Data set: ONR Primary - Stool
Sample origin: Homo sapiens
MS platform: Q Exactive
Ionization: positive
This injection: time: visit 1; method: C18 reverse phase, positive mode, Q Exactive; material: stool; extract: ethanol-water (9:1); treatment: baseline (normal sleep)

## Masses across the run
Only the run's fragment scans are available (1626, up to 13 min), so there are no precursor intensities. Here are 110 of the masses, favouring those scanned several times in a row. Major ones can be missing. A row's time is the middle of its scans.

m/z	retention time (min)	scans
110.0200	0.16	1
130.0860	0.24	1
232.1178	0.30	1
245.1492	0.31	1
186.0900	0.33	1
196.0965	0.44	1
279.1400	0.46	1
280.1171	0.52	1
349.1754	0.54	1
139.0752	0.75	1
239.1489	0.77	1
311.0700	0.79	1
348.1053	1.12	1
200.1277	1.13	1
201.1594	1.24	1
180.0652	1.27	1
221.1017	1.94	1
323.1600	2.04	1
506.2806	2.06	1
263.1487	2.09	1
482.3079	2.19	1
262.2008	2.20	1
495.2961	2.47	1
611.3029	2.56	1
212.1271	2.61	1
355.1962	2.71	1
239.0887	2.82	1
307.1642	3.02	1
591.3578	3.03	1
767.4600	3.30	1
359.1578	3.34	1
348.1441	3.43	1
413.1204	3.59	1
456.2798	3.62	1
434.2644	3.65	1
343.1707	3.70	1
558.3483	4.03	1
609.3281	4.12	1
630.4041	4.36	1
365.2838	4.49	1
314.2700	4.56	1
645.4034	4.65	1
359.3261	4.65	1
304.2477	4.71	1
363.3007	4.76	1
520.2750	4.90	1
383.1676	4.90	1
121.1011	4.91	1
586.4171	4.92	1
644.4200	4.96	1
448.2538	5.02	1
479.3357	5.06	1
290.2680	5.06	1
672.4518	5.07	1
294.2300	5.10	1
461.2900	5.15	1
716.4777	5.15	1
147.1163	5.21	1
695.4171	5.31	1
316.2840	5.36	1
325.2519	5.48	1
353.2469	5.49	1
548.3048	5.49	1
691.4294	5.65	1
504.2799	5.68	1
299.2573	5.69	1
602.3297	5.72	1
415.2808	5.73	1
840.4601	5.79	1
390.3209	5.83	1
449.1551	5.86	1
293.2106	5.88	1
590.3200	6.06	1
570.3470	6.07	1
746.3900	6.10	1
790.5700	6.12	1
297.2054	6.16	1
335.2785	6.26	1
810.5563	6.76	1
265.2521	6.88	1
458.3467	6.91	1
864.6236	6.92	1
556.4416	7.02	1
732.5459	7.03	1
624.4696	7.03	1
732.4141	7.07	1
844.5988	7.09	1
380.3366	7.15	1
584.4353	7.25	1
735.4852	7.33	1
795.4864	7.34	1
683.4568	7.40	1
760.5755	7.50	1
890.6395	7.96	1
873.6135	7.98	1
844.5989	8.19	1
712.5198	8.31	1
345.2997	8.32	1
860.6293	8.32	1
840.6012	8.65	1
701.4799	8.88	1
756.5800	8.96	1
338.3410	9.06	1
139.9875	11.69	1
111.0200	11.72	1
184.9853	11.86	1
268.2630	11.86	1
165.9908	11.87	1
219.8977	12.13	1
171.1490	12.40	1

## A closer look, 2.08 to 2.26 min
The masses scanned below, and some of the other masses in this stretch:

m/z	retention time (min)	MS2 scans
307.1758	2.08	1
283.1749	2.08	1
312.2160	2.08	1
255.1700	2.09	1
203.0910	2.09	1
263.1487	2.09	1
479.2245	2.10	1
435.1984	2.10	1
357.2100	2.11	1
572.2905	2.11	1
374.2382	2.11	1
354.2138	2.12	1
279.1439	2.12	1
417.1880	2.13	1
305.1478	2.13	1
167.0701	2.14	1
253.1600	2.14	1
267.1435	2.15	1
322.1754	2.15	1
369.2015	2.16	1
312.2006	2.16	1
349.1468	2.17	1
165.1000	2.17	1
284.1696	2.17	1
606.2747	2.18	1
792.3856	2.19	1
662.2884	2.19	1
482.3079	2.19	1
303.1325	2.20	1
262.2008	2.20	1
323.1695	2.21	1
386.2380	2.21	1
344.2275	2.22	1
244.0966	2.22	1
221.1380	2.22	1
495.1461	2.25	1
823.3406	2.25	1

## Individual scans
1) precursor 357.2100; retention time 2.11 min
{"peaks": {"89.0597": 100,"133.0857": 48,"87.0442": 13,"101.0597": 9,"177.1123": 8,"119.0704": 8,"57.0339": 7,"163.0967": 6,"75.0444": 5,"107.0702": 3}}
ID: C15H33O9+; most likely C15H32O9 as [M+H]+. No structure assigned. Likely class: Glycerolipids.
Chance of each structure for C15H32O9 [M+H]+:
  1,3-bis[2-[2-(2-hydroxyethoxy)ethoxy]ethoxy]propan-2-ol, OCCOCCOCCOCC(O)COCCOCCOCCO, p=0.10
  OCCOCCOCCOCCOCC(O)COCCOCCO (in silico), p=0.07
  something else, p=0.83
Peak assignments:
  57.0339: C3H5O+
  75.0444: C3H7O2+
  87.0442: C4H7O2+
  89.0597: C4H9O2+
  101.0597: C5H9O2+
  119.0704: C5H11O3+
  163.0967: C7H15O4+
  177.1123: C8H17O4+

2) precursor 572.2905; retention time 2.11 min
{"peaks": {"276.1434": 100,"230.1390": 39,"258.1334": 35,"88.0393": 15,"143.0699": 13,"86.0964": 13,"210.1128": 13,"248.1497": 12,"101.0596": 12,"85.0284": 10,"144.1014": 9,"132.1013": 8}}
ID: Ion formula probably C24H46NO14+.
Peak assignments:
  85.0284: C4H5O2+
  86.0964: C5H12N+
  88.0393: C3H6NO2+
  101.0596: C5H9O2+
  132.1013: C6H14NO2+
  143.0699: C7H11O3+
  144.1014: C7H14NO2+
  210.1128: C11H16NO3+
  230.1390: C11H20NO4+
  248.1497: C11H22NO5+
  258.1334: C12H20NO5+
  276.1434: C12H22NO6+

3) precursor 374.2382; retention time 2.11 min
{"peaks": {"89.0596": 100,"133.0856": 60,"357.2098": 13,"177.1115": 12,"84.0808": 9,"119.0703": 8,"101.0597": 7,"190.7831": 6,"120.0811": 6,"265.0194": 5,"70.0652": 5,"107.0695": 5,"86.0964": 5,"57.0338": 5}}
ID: C15H36NO9+; most likely C15H32O9 as [M+NH4]+. No structure assigned.
Chance of each structure for C15H32O9 [M+NH4]+:
  1,3-bis[2-[2-(2-hydroxyethoxy)ethoxy]ethoxy]propan-2-ol, OCCOCCOCCOCC(O)COCCOCCOCCO, p=0.31
  OCCOCCOCC(COCCOCCO)OCCOCCO, p=0.07
  OCCOCCOCCOCCOCCOCCOCC(O)CO, p=0.04
  something else, p=0.58
Peak assignments:
  57.0338: C3H5O+
  89.0596: C4H9O2+
  101.0597: C5H9O2+
  107.0695: C4H11O3+
  119.0703: C5H11O3+
  177.1115: C8H17O4+

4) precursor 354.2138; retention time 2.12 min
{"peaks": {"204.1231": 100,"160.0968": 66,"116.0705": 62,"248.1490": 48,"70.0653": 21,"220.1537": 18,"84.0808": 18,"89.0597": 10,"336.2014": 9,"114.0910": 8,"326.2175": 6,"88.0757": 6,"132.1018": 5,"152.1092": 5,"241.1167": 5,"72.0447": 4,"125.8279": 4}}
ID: Low-mass fragments fit 160.0968 C7H14NO3+, 132.1018 C6H14NO2+, 116.0705 C5H10NO2+, 114.0910 C6H12NO+, 89.0597 C4H9O2+, 88.0757 C4H10NO+, 84.0808 C5H10N+, 70.0653 C4H8N+. Often a marker: 84.0808 (lysine or pipecolate immonium), 70.0653 (proline immonium); isomers are possible.

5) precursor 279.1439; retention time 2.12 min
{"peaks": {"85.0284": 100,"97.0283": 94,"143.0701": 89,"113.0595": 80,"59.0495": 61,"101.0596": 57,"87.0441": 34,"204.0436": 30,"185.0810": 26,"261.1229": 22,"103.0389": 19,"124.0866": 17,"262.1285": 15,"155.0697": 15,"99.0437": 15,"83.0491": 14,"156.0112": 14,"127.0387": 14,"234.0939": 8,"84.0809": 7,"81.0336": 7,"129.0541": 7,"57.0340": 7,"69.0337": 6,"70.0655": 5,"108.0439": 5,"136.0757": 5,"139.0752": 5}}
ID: Low-mass fragments fit 143.0701 C7H11O3+, 129.0541 C6H9O3+, 124.0866 C6H10N3+, 113.0595 C6H9O2+, 108.0439 C6H6NO+, 103.0389 C4H7O3+, 101.0596 C5H9O2+, 99.0437 C5H7O2+, 87.0441 C4H7O2+, 85.0284 C4H5O2+, 84.0809 C5H10N+, 83.0491 C5H7O+, 70.0655 C4H8N+, 69.0337 C4H5O+, 59.0495 C3H7O+, 57.0340 C3H5O+. Ranked ion formulas (unconfirmed): C12H23O7+ 0.33.

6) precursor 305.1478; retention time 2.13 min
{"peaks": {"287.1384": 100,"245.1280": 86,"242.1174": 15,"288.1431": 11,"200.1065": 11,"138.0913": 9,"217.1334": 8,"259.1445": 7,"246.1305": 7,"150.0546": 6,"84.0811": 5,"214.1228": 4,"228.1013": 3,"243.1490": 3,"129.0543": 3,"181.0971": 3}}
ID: Mass differences fit H2O to 287.1384, C2H4O2 to 245.1280. Low-mass fragments fit 138.0913 C8H12NO+.

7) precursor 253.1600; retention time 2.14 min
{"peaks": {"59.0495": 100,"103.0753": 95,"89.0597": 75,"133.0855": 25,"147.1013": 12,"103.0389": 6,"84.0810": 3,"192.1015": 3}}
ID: Low-mass fragments fit 59.0495 C3H7O+.

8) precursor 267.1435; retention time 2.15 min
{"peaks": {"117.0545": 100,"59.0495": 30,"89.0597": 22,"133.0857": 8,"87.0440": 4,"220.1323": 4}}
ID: Composition C11H23O7+; not identified further. Likely class: Carboxylic acids and derivatives.
Peak assignments:
  59.0495: C3H7O+
  87.0440: C4H7O2+
  89.0597: C4H9O2+
  117.0545: C5H9O3+

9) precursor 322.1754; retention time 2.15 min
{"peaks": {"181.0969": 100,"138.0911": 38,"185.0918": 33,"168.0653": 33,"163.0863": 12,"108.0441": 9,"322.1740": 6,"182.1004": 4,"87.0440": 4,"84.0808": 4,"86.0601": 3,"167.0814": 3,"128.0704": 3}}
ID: Ion formula probably C16H24N3O4+. This ion alone may not settle the call.
Peak assignments:
  87.0440: C4H7O2+
  108.0441: C6H6NO+
  138.0911: C8H12NO+
  163.0863: C9H11N2O+
  168.0653: C8H10NO3+
  181.0969: C9H13N2O2+
  185.0918: C8H13N2O3+
  322.1740: precursor

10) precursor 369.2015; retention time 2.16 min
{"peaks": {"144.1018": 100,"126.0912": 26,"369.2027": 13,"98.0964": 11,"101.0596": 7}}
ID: Ranked ion formulas (unconfirmed): C18H29N2O6+ 0.84. If right, neutral C18H28N2O6, [M+H]+. If C18H29N2O6+: peaks explained: 144.1018 C7H14NO2+, 126.0912 C7H12NO+, 101.0596 C5H9O2+, 98.0964 C6H12N+.

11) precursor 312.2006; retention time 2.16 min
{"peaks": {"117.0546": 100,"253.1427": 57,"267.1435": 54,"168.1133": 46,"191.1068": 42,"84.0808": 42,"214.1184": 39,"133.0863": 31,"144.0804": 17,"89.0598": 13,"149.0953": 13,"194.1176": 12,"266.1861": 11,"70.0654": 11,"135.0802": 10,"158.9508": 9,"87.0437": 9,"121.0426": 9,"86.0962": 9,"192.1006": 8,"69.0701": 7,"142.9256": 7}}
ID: Mass differences fit C2H7N to 267.1435. Low-mass fragments fit 135.0802 C9H11O+, 89.0598 C4H9O2+, 87.0437 C4H7O2+, 86.0962 C5H12N+, 84.0808 C5H10N+, 70.0654 C4H8N+, 69.0701 C5H9+. Often a marker: 84.0808 (lysine or pipecolate immonium); isomers are possible.

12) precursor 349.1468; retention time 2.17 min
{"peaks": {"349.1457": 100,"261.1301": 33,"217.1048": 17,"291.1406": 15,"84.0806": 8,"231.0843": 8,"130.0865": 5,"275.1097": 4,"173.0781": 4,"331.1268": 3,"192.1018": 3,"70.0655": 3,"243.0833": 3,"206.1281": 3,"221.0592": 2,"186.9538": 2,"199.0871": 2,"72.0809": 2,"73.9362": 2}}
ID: Mass differences fit C5H8O4 to 217.1048. Low-mass fragments fit 130.0865 C6H12NO2+, 84.0806 C5H10N+, 72.0809 C4H10N+, 70.0655 C4H8N+. Often a marker: 84.0806 (lysine or pipecolate immonium); isomers are possible.

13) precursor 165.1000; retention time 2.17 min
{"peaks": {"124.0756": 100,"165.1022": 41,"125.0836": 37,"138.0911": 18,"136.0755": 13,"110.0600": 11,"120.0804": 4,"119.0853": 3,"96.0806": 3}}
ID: Low-mass fragments fit 138.0911 C8H12NO+.

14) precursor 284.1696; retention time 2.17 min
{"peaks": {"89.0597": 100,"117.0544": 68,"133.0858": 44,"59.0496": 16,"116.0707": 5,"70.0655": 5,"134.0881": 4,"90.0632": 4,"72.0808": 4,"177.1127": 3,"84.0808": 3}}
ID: C11H26NO7+; most likely C11H22O7 as [M+NH4]+. No structure assigned.
Chance of each structure for C11H22O7 [M+NH4]+:
  O=COCCOCCOCCOCCOCCO (in silico), p=0.13
  COC(=O)COCCOCCOCCOCCO, p=0.06
  something else, p=0.81
Peak assignments:
  59.0496: C3H7O+
  89.0597: C4H9O2+
  117.0544: C5H9O3+

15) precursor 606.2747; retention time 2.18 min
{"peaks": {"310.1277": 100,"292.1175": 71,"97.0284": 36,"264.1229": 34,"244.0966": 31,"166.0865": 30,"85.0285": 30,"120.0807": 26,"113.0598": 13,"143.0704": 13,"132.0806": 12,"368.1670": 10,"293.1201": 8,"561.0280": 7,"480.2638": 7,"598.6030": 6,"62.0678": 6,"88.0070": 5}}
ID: Precursor ion composition C27H44NO14+; no structure assigned.
Peak assignments:
  85.0285: C4H5O2+
  97.0284: C5H5O2+
  113.0598: C6H9O2+
  143.0704: C7H11O3+
  166.0865: C9H12NO2+
  244.0966: C14H14NO3+
  264.1229: C14H18NO4+
  292.1175: C15H18NO5+
  310.1277: C15H20NO6+

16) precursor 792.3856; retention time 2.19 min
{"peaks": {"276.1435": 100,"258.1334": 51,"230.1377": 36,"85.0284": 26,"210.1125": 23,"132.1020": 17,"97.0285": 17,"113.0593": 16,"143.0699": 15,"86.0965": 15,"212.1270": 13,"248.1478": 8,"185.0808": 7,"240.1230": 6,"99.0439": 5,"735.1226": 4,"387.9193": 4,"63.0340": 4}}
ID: Low-mass fragments fit 143.0699 C7H11O3+, 132.1020 C6H14NO2+, 113.0593 C6H9O2+, 97.0285 C5H5O2+, 86.0965 C5H12N+, 85.0284 C4H5O2+.

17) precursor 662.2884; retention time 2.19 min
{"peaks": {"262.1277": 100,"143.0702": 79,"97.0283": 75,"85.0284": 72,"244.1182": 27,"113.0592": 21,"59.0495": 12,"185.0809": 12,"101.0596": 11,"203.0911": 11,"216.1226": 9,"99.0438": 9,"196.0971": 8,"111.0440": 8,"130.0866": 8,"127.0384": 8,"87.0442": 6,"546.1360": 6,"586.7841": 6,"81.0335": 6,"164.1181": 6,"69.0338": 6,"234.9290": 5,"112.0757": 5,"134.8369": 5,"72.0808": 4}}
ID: Low-mass fragments fit 164.1181 C9H14N3+, 143.0702 C7H11O3+, 130.0866 C6H12NO2+, 127.0384 C6H7O3+, 113.0592 C6H9O2+, 112.0757 C6H10NO+, 111.0440 C6H7O2+, 101.0596 C5H9O2+, 99.0438 C5H7O2+, 97.0283 C5H5O2+, 87.0442 C4H7O2+, 85.0284 C4H5O2+, 81.0335 C5H5O+, 69.0338 C4H5O+, 59.0495 C3H7O+. Ranked ion formulas (unconfirmed): C36H44N3O7S+ 0.10.

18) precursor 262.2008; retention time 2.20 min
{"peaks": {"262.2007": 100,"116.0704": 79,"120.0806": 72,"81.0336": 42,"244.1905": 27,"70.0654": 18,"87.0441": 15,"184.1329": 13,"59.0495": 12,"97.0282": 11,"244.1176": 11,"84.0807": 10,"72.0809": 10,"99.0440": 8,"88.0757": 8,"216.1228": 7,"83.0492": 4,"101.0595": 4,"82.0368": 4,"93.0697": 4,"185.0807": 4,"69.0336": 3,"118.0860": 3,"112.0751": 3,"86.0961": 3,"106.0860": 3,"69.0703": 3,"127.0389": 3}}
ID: C13H28NO4+; most likely C13H27NO4 as [M+H]+. No structure assigned.
Peak assignments:
  59.0495: C3H7O+
  69.0336: C4H5O+
  70.0654: C4H8N+
  72.0809: C4H10N+
  81.0336: C5H5O+
  83.0492: C5H7O+
  84.0807: C5H10N+
  86.0961: C5H12N+
  87.0441: C4H7O2+
  88.0757: C4H10NO+
  93.0697: C7H9+
  97.0282: C5H5O2+
  99.0440: C5H7O2+
  101.0595: C5H9O2+
  112.0751: C6H10NO+
  116.0704: C5H10NO2+
  118.0860: C5H12NO2+
  120.0806: C8H10N+
  184.1329: C10H18NO2+
  244.1905: C13H26NO3+
  262.2007: precursor

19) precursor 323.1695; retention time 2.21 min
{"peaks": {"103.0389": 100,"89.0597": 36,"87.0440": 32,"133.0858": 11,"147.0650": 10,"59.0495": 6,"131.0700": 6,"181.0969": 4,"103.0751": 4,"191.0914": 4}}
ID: Composition C14H27O8+; not identified further.
Chance of each structure for C14H26O8 [M+H]+:
  1,4,7,10,13,16,19-heptaoxacyclohenicosan-2-one, O=C1COCCOCCOCCOCCOCCOCCO1, p=0.43
  something else, p=0.57
Peak assignments:
  59.0495: C3H7O+
  87.0440: C4H7O2+
  89.0597: C4H9O2+
  103.0389: C4H7O3+
  131.0700: C6H11O3+
  147.0650: C6H11O4+

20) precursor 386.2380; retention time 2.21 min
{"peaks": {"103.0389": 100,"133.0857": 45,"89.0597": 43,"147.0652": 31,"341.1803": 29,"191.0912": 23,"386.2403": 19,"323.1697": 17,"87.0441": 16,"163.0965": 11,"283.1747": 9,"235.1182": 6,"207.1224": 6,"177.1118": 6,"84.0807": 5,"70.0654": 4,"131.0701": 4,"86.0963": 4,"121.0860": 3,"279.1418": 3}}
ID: C16H36NO9+; most likely C16H32O9 as [M+NH4]+. No structure assigned.
Chance of each structure for C16H32O9 [M+NH4]+:
  CCOC(=O)COCCOCCOCCOCCOCCOCCO, p=0.14
  something else, p=0.86
Peak assignments:
  87.0441: C4H7O2+
  89.0597: C4H9O2+
  103.0389: C4H7O3+
  147.0652: C6H11O4+
  163.0965: C7H15O4+
  177.1118: C8H17O4+
  191.0912: C8H15O5+
  207.1224: C9H19O5+
  283.1747: C12H27O7+
  323.1697: C14H27O8+
  341.1803: C14H29O9+
  386.2403: precursor

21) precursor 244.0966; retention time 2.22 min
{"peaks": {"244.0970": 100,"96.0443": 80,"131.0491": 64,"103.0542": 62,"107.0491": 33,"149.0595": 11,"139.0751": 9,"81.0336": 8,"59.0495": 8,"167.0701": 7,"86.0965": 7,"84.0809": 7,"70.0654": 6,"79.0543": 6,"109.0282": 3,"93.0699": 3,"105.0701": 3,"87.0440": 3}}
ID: Composition C14H14NO3+; not identified further.
Peak assignments:
  59.0495: C3H7O+
  70.0654: C4H8N+
  79.0543: C6H7+
  81.0336: C5H5O+
  96.0443: C5H6NO+
  103.0542: C8H7+
  107.0491: C7H7O+
  131.0491: C9H7O+
  139.0751: C8H11O2+
  149.0595: C9H9O2+
  167.0701: C9H11O3+
  244.0970: precursor

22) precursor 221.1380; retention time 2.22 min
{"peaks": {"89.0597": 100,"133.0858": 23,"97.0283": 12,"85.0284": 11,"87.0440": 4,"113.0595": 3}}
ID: C10H21O5+; most likely C10H20O5 as [M+H]+. No structure assigned.
Chance of each structure:
  15-Crown-5, C1COCCOCCOCCOCCO1 as [M+H]+, p=0.27
  pentaethylene glycol, OCCOCCOCCOCCOCCO as [M+H-H2O]+, p=0.20
  1,2,5,8,11-pentaoxacyclopentadecane, C1CCOOCCOCCOCCOC1 as [M+H]+, p=0.05
  something else, p=0.48
Peak assignments:
  85.0284: C4H5O2+
  89.0597: C4H9O2+
  97.0283: C5H5O2+

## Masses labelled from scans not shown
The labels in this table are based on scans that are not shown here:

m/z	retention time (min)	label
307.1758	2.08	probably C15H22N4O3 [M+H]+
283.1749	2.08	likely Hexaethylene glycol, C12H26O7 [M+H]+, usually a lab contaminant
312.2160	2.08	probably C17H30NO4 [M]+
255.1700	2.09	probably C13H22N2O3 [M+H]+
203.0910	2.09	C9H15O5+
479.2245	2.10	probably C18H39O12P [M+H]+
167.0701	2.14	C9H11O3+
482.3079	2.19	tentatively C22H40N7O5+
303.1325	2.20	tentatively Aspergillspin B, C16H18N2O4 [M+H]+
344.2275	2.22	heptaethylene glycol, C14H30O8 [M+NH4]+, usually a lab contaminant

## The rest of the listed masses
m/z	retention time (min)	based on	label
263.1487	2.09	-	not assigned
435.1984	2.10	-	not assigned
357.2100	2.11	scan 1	probably C15H32O9 [M+H]+
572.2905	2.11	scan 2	tentatively C24H46NO14+
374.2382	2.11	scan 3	probably C15H32O9 [M+NH4]+
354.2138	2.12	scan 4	not assigned
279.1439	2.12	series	likely a PEG-type polymer or detergent, in a series 44.026 Da apart in neutral mass
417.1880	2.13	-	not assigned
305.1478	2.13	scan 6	not assigned
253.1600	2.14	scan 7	not assigned
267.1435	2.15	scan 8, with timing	probably [M+H]+ of the molecule that gives 284.1696 (C11H22O7)
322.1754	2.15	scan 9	tentatively C16H24N3O4+
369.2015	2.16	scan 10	not assigned
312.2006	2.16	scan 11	not assigned
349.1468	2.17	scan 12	not assigned
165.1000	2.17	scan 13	not assigned
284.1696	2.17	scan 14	probably C11H22O7 [M+NH4]+
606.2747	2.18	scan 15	C27H44NO14+
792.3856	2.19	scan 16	not assigned
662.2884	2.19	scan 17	not assigned
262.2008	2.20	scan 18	probably C13H27NO4 [M+H]+
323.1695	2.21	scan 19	C14H27O8+, in a PEG-type series, so probably a contaminant
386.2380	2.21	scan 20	probably C16H32O9 [M+NH4]+, in a PEG-type series, so probably a contaminant
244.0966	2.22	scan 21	C14H14NO3+
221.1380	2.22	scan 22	probably C10H20O5 [M+H]+
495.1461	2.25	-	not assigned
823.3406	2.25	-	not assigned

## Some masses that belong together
- At 2.17 min, 2 masses probably come from one molecule, C11H22O7: 284.1696 [M+NH4]+ and 267.1435 [M+H]+.